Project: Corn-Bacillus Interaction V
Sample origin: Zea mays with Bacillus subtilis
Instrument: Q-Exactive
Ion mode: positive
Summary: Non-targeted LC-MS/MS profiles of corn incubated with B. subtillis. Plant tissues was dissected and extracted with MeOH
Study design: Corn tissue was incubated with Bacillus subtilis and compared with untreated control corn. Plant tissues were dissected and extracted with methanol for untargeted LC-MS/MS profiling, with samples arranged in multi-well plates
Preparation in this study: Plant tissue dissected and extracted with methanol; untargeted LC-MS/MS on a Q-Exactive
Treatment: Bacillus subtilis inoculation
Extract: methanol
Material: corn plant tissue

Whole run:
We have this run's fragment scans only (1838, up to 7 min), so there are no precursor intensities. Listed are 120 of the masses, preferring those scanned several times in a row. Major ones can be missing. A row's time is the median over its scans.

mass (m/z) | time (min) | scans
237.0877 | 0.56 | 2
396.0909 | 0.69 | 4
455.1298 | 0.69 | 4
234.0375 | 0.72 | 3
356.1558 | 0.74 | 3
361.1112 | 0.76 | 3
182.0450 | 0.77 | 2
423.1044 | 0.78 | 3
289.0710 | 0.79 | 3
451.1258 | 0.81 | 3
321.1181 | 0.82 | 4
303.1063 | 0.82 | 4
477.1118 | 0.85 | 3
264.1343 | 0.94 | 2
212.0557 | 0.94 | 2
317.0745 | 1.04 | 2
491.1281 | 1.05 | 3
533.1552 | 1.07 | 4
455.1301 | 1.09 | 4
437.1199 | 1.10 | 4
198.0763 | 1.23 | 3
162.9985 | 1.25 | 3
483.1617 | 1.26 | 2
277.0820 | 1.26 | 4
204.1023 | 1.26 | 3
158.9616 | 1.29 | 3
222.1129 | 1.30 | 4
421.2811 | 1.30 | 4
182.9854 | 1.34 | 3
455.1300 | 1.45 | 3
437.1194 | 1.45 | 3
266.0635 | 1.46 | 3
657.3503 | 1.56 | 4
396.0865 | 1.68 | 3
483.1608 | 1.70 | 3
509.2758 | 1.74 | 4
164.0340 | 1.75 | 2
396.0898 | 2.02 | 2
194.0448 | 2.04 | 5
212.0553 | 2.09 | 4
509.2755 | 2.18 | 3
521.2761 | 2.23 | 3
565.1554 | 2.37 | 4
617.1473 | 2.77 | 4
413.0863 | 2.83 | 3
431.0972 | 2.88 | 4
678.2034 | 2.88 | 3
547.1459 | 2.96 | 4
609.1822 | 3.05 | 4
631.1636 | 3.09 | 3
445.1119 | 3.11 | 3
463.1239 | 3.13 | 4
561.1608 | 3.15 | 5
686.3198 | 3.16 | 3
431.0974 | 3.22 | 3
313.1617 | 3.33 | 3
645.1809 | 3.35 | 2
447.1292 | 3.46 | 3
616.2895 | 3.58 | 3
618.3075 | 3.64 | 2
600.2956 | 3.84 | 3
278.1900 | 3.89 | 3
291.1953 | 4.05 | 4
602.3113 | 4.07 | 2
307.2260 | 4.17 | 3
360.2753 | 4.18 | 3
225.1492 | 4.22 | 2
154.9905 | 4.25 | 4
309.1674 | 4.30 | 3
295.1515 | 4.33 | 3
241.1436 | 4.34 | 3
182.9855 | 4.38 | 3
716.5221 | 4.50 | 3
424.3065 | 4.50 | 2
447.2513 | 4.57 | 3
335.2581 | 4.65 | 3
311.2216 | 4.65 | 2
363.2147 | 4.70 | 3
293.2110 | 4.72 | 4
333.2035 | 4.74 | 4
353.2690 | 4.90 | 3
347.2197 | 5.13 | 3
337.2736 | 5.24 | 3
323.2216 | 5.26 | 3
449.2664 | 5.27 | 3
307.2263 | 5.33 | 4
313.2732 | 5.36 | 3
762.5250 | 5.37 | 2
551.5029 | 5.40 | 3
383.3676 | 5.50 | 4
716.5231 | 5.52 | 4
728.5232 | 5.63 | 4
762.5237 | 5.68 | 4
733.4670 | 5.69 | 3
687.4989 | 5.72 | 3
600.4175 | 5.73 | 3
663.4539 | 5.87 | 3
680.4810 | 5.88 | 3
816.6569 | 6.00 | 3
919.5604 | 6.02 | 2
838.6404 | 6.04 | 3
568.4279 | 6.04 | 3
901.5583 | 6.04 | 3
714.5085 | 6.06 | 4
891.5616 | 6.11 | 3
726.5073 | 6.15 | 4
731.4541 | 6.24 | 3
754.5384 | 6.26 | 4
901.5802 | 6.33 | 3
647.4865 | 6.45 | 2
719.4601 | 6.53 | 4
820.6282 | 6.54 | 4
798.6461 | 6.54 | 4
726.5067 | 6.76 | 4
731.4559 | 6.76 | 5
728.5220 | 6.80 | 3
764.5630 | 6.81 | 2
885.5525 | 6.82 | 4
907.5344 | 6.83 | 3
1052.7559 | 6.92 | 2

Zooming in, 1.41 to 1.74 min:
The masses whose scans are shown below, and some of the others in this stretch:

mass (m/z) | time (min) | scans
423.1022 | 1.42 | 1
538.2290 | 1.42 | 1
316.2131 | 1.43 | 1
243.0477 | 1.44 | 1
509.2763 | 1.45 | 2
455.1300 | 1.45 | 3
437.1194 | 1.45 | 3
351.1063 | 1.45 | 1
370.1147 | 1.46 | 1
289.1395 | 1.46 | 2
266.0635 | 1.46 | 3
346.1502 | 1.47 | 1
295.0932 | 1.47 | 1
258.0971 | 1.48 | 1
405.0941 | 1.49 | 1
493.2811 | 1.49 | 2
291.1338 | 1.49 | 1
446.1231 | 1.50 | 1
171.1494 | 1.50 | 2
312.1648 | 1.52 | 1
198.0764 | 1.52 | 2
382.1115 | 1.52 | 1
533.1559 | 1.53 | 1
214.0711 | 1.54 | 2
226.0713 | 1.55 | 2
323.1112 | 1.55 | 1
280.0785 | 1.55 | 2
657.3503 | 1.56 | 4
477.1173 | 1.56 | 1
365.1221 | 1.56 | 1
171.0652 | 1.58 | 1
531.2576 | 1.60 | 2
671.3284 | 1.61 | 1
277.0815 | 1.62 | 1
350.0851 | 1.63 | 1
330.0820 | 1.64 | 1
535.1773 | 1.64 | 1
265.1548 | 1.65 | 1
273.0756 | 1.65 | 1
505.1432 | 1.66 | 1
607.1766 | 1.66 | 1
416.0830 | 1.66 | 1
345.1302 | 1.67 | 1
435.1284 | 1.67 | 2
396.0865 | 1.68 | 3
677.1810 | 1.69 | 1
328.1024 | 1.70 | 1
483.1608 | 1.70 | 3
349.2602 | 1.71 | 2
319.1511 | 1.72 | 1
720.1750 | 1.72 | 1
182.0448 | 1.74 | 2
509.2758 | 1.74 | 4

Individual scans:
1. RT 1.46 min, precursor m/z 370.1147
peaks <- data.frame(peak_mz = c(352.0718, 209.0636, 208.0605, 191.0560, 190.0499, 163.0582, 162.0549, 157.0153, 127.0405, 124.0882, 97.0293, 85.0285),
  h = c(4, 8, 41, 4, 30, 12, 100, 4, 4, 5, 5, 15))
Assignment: Ion C16H20NO9+, likely [M+H]+ of C16H19NO9; structure open. Estimated probability 0.99. Class: Indoles and derivatives.
Candidates for C16H19NO9 [M+H]+, with the chance of each:
  0.15 7-hydroxy-2-oxindole-3-acetic acid beta-glucoside, O=C(O)CC1C(=O)Nc2c(OC3OC(CO)C(O)C(O)C3O)cccc21
  0.85 not listed
Peak formulas, by exact mass:
  208.0605 = C10H10NO4+
  190.0499 = C10H8NO3+
  162.0549 = C9H8NO2+
  97.0293 = C5H5O2+
  85.0285 = C4H5O2+

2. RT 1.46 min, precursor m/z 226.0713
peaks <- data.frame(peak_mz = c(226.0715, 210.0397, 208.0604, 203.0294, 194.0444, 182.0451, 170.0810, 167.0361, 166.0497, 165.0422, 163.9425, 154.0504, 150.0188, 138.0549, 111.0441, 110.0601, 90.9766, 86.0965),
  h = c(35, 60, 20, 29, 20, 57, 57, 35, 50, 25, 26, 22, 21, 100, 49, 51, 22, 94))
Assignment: The ion is C10H12NO5+. Estimated probability 0.99.
Peak formulas, by exact mass:
  226.0715 = C10H12NO5+ precursor
  210.0397 = C9H8NO5+ loss of CH4
  208.0604 = C10H10NO4+ loss of H2O
  194.0444 = C9H8NO4+ loss of CH4O
  182.0451 = C8H8NO4+ loss of C2H4O
  170.0810 = C8H12NO3+ loss of C2O2
  166.0497 = C8H8NO3+ loss of C2H4O2
  165.0422 = C8H7NO3+•
  154.0504 = C7H8NO3+ loss of C3H4O2
  150.0188 = C7H4NO3+ loss of C3H8O2
  138.0549 = C7H8NO2+ loss of C3H4O3
  111.0441 = C6H7O2+
  110.0601 = C6H8NO+

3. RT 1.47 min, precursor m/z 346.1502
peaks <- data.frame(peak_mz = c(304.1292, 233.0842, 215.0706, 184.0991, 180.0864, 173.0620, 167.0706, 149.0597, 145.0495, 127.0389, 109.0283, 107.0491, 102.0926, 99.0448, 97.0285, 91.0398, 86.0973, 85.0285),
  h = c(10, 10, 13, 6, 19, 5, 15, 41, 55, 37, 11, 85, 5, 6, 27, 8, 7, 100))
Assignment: The ion is C15H24NO8+. Estimated probability 1.00.
Peak formulas, by exact mass:
  215.0706 = C13H11O3+
  180.0864 = C6H14NO5+
  167.0706 = C9H11O3+
  149.0597 = C9H9O2+
  145.0495 = C6H9O4+
  127.0389 = C6H7O3+
  109.0283 = C6H5O2+
  107.0491 = C7H7O+
  99.0448 = C5H7O2+
  97.0285 = C5H5O2+
  91.0398 = C3H7O3+
  85.0285 = C4H5O2+

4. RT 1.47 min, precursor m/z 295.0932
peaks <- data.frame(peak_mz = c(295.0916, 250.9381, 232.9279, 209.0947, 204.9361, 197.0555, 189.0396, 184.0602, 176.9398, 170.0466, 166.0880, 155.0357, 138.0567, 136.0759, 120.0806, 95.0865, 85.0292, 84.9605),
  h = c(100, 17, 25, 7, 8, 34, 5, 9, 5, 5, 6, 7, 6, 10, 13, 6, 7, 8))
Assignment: Tentative composition C13H15N2O6+. This scan alone may not settle the call.

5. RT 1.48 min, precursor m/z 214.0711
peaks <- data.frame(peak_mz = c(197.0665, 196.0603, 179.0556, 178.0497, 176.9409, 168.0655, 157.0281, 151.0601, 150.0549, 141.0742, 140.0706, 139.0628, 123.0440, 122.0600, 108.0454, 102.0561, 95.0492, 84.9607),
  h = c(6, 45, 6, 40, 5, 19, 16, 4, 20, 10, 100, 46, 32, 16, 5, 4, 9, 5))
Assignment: Ion C9H12NO5+, likely [M+H]+ of C9H11NO5; structure open. Estimated probability 0.98.
Peak formulas, by exact mass:
  196.0603 = C9H10NO4+ loss of H2O
  178.0497 = C9H8NO3+ loss of 2 H2O
  168.0655 = C8H10NO3+ loss of CH2O2
  150.0549 = C8H8NO2+ loss of CH2O2 + H2O
  140.0706 = C7H10NO2+ loss of C2H2O3
  139.0628 = C7H9NO2+•
  123.0440 = C7H7O2+ loss of C2H5NO3
  122.0600 = C7H8NO+ loss of C2H4O4
  95.0492 = C6H7O+

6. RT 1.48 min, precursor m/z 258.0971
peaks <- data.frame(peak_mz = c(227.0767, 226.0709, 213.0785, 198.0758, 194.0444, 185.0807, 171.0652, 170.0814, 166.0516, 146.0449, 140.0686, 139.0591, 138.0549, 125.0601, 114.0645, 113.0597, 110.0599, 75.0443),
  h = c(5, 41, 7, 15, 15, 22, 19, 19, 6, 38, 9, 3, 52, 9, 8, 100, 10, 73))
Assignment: Tentative composition C11H16NO6+. Estimated probability 0.69.
Peak formulas, by exact mass:
  226.0709 = C10H12NO5+ loss of CH4O
  198.0758 = C9H12NO4+ loss of C2H4O2
  194.0444 = C9H8NO4+
  185.0807 = C9H13O4+ loss of C2H3NO2
  171.0652 = C8H11O4+ loss of C3H5NO2
  170.0814 = C8H12NO3+ loss of C3H4O3
  146.0449 = C5H8NO4+
  138.0549 = C7H8NO2+
  125.0601 = C7H9O2+
  113.0597 = C6H9O2+
  110.0599 = C6H8NO+
  75.0443 = C3H7O2+

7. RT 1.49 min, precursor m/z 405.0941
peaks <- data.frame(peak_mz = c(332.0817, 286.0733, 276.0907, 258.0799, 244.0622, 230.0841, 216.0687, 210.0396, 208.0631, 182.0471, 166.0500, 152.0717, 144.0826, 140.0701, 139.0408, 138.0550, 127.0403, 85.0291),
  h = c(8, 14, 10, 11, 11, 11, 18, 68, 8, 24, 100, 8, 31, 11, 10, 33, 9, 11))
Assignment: Low-mass fragments fit 138.0550 C7H8NO2+. Formula: undetermined. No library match.

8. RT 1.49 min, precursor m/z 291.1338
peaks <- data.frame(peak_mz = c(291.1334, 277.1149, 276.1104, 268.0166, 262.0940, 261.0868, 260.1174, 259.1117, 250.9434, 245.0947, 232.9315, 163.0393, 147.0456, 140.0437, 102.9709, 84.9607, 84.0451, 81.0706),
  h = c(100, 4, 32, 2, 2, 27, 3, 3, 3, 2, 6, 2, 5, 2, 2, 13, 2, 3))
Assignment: Tentative composition C15H19N2O4+. Another ion of the same compound would help confirm this. Estimated probability 0.67.
Peak formulas, by exact mass:
  291.1334 = C15H19N2O4+ precursor
  276.1104 = C14H16N2O4+•
  261.0868 = C13H13N2O4+ loss of C2H6
  163.0393 = C9H7O3+
  84.0451 = C4H6NO+
  81.0706 = C6H9+

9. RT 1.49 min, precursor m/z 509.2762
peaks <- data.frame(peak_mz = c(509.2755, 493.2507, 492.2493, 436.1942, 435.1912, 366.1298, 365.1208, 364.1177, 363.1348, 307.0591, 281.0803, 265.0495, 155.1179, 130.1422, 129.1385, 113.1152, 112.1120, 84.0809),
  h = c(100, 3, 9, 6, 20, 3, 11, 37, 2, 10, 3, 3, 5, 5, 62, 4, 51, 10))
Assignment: Ion C28H37N4O5+, likely [M+H]+ of C28H36N4O5; structure open. Estimated probability 0.97.
Peak formulas, by exact mass:
  509.2755 = C28H37N4O5+ precursor
  492.2493 = C28H34N3O5+ loss of NH3
  435.1912 = C25H27N2O5+ loss of C3H10N2
  364.1177 = C21H18NO5+
  281.0803 = C17H13O4+
  265.0495 = C16H9O4+
  155.1179 = C8H15N2O+
  129.1385 = C7H17N2+
  112.1120 = C7H14N+
  84.0809 = C5H10N+

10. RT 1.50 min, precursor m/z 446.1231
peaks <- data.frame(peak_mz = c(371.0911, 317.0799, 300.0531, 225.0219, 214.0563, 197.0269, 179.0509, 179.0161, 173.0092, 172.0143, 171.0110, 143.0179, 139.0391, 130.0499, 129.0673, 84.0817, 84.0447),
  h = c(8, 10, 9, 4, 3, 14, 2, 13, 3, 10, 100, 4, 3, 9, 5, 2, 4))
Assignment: Ion C17H24N3O9S+, likely [M+H]+ of C17H23N3O9S; structure open. Estimated probability 1.00.
Candidates for C17H23N3O9S [M+H]+, with the chance of each:
  0.07 COc1cc(O)cc(SCC(NC(=O)CCC(N)C(=O)O)C(=O)NCC(=O)O)c1O
  0.04 Cc1c(O)cc(O)c(O)c1SCC(NC(=O)CCC(N)C(=O)O)C(=O)NCC(=O)O (in silico)
  0.04 Cc1cc(O)c(O)c(O)c1SCC(NC(=O)CCC(N)C(=O)O)C(=O)NCC(=O)O (in silico)
  0.03 Cc1c(SCC(NC(=O)CCC(N)C(=O)O)C(=O)NCC(=O)O)cc(O)c(O)c1O (in silico)
  0.82 not listed
Peak formulas, by exact mass:
  371.0911 = C15H19N2O7S+ loss of C2H5NO2
  317.0799 = C12H17N2O6S+
  300.0531 = C12H14NO6S+
  197.0269 = C9H9O3S+
  179.0161 = C9H7O2S+
  171.0110 = C7H7O3S+
  130.0499 = C5H8NO3+
  84.0447 = C4H6NO+

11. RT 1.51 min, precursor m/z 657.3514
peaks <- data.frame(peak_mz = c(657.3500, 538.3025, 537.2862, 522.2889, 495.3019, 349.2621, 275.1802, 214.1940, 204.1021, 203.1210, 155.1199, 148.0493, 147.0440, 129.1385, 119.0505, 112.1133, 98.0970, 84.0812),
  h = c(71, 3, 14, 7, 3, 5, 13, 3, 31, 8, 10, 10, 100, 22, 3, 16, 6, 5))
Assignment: Tentative composition C34H49N4O9+. Estimated probability 0.74.
Candidates for C34H48N4O9 [M+H]+, with the chance of each:
  0.11 O=C1CC(c2ccc(O)cc2)NCCCNCCCCN(C(=O)C=Cc2ccc(OC3OC(CO)C(O)C(O)C3O)cc2)CCCN1 (in silico)
  0.03 O=C1CC(c2ccc(OC3OC(CO)C(O)C(O)C3O)cc2)NCCCNCCCCN(C(=O)C=Cc2ccc(O)cc2)CCCN1 (in silico)
  0.86 not listed
Peak formulas, by exact mass:
  657.3500 = C34H49N4O9+ precursor
  275.1802 = C21H23+
  204.1021 = C12H14NO2+
  147.0440 = C9H7O2+
  129.1385 = C7H17N2+
  98.0970 = C6H12N+
  84.0812 = C5H10N+

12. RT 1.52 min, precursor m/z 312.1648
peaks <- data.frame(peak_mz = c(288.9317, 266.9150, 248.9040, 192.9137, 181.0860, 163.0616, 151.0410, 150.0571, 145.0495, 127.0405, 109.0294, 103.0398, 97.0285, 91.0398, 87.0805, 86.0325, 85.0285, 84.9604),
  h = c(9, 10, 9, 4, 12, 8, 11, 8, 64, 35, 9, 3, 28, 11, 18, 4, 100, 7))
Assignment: Ion C12H26NO8+, likely [M+NH4]+ of C12H22O8; structure open. Estimated probability 0.96.
Peak formulas, by exact mass:
  181.0860 = C10H13O3+
  145.0495 = C6H9O4+
  109.0294 = C6H5O2+
  97.0285 = C5H5O2+
  91.0398 = C3H7O3+
  87.0805 = C5H11O+
  85.0285 = C4H5O2+

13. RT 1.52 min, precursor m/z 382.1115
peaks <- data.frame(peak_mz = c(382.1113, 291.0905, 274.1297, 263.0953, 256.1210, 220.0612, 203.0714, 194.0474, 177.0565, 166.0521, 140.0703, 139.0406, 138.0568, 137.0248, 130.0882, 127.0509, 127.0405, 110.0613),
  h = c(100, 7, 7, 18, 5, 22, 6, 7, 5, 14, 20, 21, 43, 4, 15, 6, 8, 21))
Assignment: The ion is C15H21NNaO9+. Another ion of the same compound would help confirm this.

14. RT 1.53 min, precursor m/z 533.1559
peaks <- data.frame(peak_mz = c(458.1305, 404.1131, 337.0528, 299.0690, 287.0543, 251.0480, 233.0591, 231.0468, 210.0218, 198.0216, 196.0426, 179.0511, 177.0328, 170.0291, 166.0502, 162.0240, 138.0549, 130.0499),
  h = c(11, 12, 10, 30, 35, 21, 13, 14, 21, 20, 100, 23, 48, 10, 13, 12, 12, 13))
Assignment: Ion C20H29N4O11S+, likely [M+H]+ of C20H28N4O11S; structure open. Estimated probability 0.79.
Peak formulas, by exact mass:
  458.1305 = C14H26N4O11S+•
  404.1131 = C15H22N3O8S+
  299.0690 = C12H15N2O5S+
  210.0218 = C9H8NO3S+
  198.0216 = C8H8NO3S+
  196.0426 = C9H10NO2S+
  179.0511 = C8H9N3S+•
  170.0291 = C3H8NO7+
  166.0502 = C8H8NO3+
  162.0240 = C8H6N2S+•
  138.0549 = C7H8NO2+
  130.0499 = C5H8NO3+

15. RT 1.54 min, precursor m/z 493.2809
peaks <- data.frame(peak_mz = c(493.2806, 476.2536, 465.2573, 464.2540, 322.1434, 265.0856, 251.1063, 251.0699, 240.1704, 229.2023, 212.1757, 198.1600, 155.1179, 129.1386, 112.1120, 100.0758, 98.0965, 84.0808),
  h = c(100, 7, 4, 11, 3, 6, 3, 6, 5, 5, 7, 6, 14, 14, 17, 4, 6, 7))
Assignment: [M+H]+ of C28H36N4O4; a weak lead is O=C1C2c3cc(ccc3OC2c2ccc(O)cc2)C2CC(O)=NCCCN1CCCCNCCCN2 or something close to it. Estimated probability 0.52. Class: 2-arylbenzofuran flavonoids.
Candidates for C28H36N4O4 [M+H]+, with the chance of each:
  0.42 O=C1C2c3cc(ccc3OC2c2ccc(O)cc2)C2CC(O)=NCCCN1CCCCNCCCN2
  0.13 O=C1CC2NCCCNCCCCN(CCCN1)C(=O)C1c3c(cccc32)OC1c1ccc(O)cc1
  0.06 O=C1CC2NCCCNCCCCN(CCCN1)C(=O)C=Cc1ccc(O)c(c1)Oc1ccc2cc1
  0.39 not listed
Peak formulas, by exact mass:
  493.2806 = C28H37N4O4+ precursor
  476.2536 = C28H34N3O4+ loss of NH3
  464.2540 = C27H34N3O4+ loss of CH3N
  322.1434 = C20H20NO3+
  265.0856 = C17H13O3+
  251.1063 = C17H15O2+
  251.0699 = C16H11O3+
  240.1704 = C12H22N3O2+
  229.2023 = C11H25N4O+
  212.1757 = C11H22N3O+
  198.1600 = C10H20N3O+
  155.1179 = C8H15N2O+
  129.1386 = C7H17N2+
  112.1120 = C7H14N+
  100.0758 = C5H10NO+
  98.0965 = C6H12N+
  84.0808 = C5H10N+

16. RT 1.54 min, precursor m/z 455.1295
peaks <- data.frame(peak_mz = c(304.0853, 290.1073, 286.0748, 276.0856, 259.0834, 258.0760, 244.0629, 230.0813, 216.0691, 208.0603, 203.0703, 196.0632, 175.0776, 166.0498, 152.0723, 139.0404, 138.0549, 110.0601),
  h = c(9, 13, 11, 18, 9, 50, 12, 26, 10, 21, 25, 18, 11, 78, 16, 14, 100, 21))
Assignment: Low-mass fragments fit 138.0549 C7H8NO2+, 110.0601 C6H8NO+. Formula: undetermined. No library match.

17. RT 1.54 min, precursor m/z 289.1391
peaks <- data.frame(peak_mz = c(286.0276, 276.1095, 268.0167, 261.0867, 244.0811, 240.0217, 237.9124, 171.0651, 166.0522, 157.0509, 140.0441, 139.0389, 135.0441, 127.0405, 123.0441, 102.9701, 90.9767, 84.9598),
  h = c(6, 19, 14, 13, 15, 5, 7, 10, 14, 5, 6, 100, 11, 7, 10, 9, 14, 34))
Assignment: Tentative composition C12H21N2O6+. Estimated probability 0.53.
Peak formulas, by exact mass:
  244.0811 = C10H14NO6+ loss of C2H7N
  171.0651 = C8H11O4+
  139.0389 = C7H7O3+
  135.0441 = C8H7O2+
  123.0441 = C7H7O2+

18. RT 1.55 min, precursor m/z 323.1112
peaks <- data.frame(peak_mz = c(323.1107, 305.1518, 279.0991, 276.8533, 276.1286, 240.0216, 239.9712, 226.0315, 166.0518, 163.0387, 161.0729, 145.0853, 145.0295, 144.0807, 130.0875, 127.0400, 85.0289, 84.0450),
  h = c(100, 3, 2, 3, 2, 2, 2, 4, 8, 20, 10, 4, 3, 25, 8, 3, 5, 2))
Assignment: Low-mass fragments fit 144.0807 C10H10N+, 85.0289 C4H5O2+, 84.0450 C4H6NO+. Formula: undetermined. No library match.

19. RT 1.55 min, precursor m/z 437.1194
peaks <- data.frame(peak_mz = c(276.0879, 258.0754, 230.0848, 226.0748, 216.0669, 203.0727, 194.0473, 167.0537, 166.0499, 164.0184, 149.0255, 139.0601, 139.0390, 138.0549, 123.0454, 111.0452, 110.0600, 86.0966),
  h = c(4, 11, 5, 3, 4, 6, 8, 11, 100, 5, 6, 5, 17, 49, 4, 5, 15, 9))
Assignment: Low-mass fragments fit 139.0390 C7H7O3+, 138.0549 C7H8NO2+, 110.0600 C6H8NO+, 86.0966 C5H12N+. Formula: undetermined. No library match.

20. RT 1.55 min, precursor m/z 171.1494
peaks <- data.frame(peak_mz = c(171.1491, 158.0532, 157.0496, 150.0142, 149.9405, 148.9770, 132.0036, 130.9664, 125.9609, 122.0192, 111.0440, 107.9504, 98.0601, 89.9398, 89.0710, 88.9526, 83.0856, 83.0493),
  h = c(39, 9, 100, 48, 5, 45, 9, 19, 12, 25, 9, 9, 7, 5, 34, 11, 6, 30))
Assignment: Tentative composition C9H19N2O+. May be an in-source fragment. Some main peaks are unassigned, so the spectrum may be mixed.

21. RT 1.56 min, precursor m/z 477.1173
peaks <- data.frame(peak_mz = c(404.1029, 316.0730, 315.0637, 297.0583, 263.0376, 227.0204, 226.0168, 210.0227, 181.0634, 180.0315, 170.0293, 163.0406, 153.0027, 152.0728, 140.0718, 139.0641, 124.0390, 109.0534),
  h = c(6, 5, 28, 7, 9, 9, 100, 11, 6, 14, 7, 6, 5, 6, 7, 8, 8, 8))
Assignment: Ion C18H25N2O11S+, likely [M+H]+ of C18H24N2O11S; structure open. Estimated probability 0.72.
Peak formulas, by exact mass:
  315.0637 = C12H15N2O6S+
  297.0583 = C17H13O3S+
  263.0376 = C13H11O4S+
  226.0168 = C9H8NO4S+
  210.0227 = C9H8NO3S+
  181.0634 = C5H13N2O3S+
  170.0293 = C3H8NO7+
  124.0390 = C6H6NO2+

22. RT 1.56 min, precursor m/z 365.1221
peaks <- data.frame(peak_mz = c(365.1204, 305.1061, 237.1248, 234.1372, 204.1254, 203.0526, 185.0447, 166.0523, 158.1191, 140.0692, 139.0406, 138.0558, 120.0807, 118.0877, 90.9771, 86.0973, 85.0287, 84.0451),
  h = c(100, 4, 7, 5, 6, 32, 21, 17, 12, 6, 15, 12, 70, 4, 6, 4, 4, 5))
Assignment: Low-mass fragments fit 120.0807 C8H10N+, 85.0287 C4H5O2+. Formula: undetermined. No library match.

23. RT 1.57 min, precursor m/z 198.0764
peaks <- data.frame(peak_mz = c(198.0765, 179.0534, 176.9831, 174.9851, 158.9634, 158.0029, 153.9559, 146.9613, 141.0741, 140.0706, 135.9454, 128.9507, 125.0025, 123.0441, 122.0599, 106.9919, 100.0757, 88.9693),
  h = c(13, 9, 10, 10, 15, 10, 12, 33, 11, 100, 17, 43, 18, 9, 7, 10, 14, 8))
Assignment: Tentative composition C9H12NO4+. This scan alone may not settle the call. Some main peaks are unassigned, so the spectrum may be mixed.

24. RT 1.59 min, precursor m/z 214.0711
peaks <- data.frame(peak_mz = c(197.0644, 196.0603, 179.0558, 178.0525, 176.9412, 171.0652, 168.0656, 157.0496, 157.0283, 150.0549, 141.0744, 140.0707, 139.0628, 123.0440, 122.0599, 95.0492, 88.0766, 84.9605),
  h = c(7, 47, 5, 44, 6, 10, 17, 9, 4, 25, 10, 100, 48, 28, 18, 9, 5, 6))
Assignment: Ion C9H12NO5+, likely [M+H]+ of C9H11NO5; structure open. Estimated probability 0.98.
Peak formulas, by exact mass:
  196.0603 = C9H10NO4+ loss of H2O
  171.0652 = C8H11O4+ loss of HNCO
  168.0656 = C8H10NO3+ loss of CH2O2
  157.0496 = C7H9O4+ loss of C2H3NO
  150.0549 = C8H8NO2+ loss of CH2O2 + H2O
  140.0707 = C7H10NO2+ loss of C2H2O3
  139.0628 = C7H9NO2+•
  123.0440 = C7H7O2+ loss of C2H5NO3
  122.0599 = C7H8NO+ loss of C2H4O4
  95.0492 = C6H7O+

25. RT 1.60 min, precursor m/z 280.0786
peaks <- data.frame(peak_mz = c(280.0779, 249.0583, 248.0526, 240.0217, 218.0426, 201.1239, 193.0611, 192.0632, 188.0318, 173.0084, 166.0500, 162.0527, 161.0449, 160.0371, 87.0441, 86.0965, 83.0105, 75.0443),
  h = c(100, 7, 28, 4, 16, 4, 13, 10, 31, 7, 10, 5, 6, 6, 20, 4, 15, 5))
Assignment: Tentative composition C11H15NNaO6+. This scan alone may not settle the call. Estimated probability 0.75.
Peak formulas, by exact mass:
  280.0779 = C11H15NNaO6+ precursor
  248.0526 = C10H11NNaO5+ loss of CH4O
  218.0426 = C9H9NNaO4+ loss of C2H6O2
  192.0632 = C8H11NNaO3+ loss of C3H4O3
  188.0318 = C8H7NNaO3+ loss of C3H8O3
  173.0084 = C6H5O6+
  166.0500 = C8H8NO3+
  162.0527 = C7H9NNaO2+
  161.0449 = C6H9O5+
  160.0371 = C7H7NNaO2+
  87.0441 = C4H7O2+
  86.0965 = C5H12N+
  83.0105 = C2H4NaO2+
  75.0443 = C3H7O2+

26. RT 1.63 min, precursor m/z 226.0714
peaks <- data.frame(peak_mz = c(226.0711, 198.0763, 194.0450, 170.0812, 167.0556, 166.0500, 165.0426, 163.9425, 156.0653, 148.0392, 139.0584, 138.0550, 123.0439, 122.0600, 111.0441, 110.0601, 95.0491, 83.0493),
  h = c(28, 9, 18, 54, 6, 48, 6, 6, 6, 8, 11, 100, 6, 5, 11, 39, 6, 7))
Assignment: Ion C10H12NO5+, likely [M+H]+ of C10H11NO5; structure open. Estimated probability 0.95.
Peak formulas, by exact mass:
  226.0711 = C10H12NO5+ precursor
  198.0763 = C9H12NO4+ loss of CO
  194.0450 = C9H8NO4+ loss of CH4O
  170.0812 = C8H12NO3+ loss of C2O2
  166.0500 = C8H8NO3+ loss of C2H4O2
  156.0653 = C7H10NO3+ loss of C3H2O2
  148.0392 = C8H6NO2+ loss of C2H6O3
  138.0550 = C7H8NO2+ loss of C3H4O3
  123.0439 = C7H7O2+
  122.0600 = C7H8NO+
  111.0441 = C6H7O2+
  110.0601 = C6H8NO+
  95.0491 = C6H7O+
  83.0493 = C5H7O+

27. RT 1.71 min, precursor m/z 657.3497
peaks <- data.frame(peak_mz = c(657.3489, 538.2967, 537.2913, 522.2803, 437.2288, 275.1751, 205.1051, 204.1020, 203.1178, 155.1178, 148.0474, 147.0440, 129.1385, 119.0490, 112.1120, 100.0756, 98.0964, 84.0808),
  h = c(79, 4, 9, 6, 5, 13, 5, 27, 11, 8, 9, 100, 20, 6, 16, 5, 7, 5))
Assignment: Tentative composition C34H49N4O9+. Estimated probability 0.74.
Candidates for C34H48N4O9 [M+H]+, with the chance of each:
  0.11 O=C1CC(c2ccc(O)cc2)NCCCNCCCCN(C(=O)C=Cc2ccc(OC3OC(CO)C(O)C(O)C3O)cc2)CCCN1 (in silico)
  0.03 O=C1CC(c2ccc(OC3OC(CO)C(O)C(O)C3O)cc2)NCCCNCCCCN(C(=O)C=Cc2ccc(O)cc2)CCCN1 (in silico)
  0.86 not listed
Peak formulas, by exact mass:
  657.3489 = C34H49N4O9+ precursor
  537.2913 = C26H41N4O8+
  522.2803 = C26H40N3O8+
  437.2288 = C22H33N2O7+
  275.1751 = C16H23N2O2+
  204.1020 = C12H14NO2+
  203.1178 = C12H15N2O+
  155.1178 = C8H15N2O+
  147.0440 = C9H7O2+
  129.1385 = C7H17N2+
  119.0490 = C8H7O+
  112.1120 = C7H14N+
  100.0756 = C5H10NO+
  98.0964 = C6H12N+
  84.0808 = C5H10N+

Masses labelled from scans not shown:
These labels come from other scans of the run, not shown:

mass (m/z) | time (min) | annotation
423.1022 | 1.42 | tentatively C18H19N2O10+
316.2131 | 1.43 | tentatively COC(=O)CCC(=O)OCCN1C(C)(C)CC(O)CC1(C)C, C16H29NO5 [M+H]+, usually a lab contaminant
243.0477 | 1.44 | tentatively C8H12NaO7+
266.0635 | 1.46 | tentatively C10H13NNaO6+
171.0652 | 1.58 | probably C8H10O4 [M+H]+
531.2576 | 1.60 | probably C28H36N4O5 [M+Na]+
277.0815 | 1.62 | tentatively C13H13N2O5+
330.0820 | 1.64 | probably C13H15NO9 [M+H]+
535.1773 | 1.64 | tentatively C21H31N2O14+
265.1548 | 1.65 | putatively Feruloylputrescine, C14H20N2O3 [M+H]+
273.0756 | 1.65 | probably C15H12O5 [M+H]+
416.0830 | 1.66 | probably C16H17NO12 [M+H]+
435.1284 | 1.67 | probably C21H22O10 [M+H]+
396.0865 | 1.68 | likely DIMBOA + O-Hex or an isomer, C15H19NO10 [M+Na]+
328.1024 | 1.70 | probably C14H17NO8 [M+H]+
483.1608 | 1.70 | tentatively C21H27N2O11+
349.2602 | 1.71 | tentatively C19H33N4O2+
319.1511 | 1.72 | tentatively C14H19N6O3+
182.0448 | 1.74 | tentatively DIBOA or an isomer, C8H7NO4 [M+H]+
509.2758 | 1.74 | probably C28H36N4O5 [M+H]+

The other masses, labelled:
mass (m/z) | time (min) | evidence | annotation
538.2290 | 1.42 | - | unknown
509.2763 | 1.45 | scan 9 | probably C28H36N4O5 [M+H]+
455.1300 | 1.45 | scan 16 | unknown
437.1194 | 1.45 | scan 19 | unknown
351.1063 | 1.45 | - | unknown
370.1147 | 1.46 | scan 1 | probably C16H19NO9 [M+H]+
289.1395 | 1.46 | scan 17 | tentatively C12H21N2O6+
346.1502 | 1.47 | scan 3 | C15H24NO8+
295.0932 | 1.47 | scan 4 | tentatively C13H15N2O6+
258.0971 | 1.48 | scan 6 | tentatively C11H16NO6+
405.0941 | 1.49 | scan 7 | unknown
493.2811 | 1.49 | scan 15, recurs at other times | tentatively O=C1C2c3cc(ccc3OC2c2ccc(O)cc2)C2CC(O)=NCCCN1CCCCNCCCN2 or an isomer, C28H36N4O4 [M+H]+ (perhaps background, or a peak's tail)
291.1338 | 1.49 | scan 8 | tentatively C15H19N2O4+
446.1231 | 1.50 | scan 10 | probably C17H23N3O9S [M+H]+
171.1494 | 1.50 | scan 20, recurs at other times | tentatively C9H19N2O+ (the spectrum may be mixed) (perhaps background, or a peak's tail)
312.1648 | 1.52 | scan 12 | probably C12H22O8 [M+NH4]+
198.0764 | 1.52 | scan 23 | tentatively C9H12NO4+ (the spectrum may be mixed)
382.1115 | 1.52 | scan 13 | probably C15H21NNaO9+
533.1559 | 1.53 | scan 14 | probably C20H28N4O11S [M+H]+
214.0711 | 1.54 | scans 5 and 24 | probably C9H11NO5 [M+H]+
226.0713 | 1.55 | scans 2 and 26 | probably C10H11NO5 [M+H]+
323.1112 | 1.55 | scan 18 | unknown
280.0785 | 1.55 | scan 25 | tentatively C11H15NNaO6+
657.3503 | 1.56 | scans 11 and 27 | tentatively C34H49N4O9+
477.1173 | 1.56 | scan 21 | probably C18H24N2O11S [M+H]+
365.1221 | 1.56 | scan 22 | unknown
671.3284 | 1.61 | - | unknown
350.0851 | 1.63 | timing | probably [M+Na]+ of the molecule that gives 328.1024 (C14H17NO8)
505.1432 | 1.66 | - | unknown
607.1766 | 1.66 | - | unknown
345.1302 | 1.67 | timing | probably [M+NH4]+ of the molecule that gives 328.1024 (C14H17NO8)
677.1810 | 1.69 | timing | probably [2M+Na]+ of the molecule that gives 328.1024 (C14H17NO8)
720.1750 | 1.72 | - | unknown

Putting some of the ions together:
- At 1.70 min, 4 masses probably come from one molecule, C14H17NO8: 328.1024 [M+H]+, 350.0851 [M+Na]+, 345.1302 [M+NH4]+ and 677.1810 [2M+Na]+.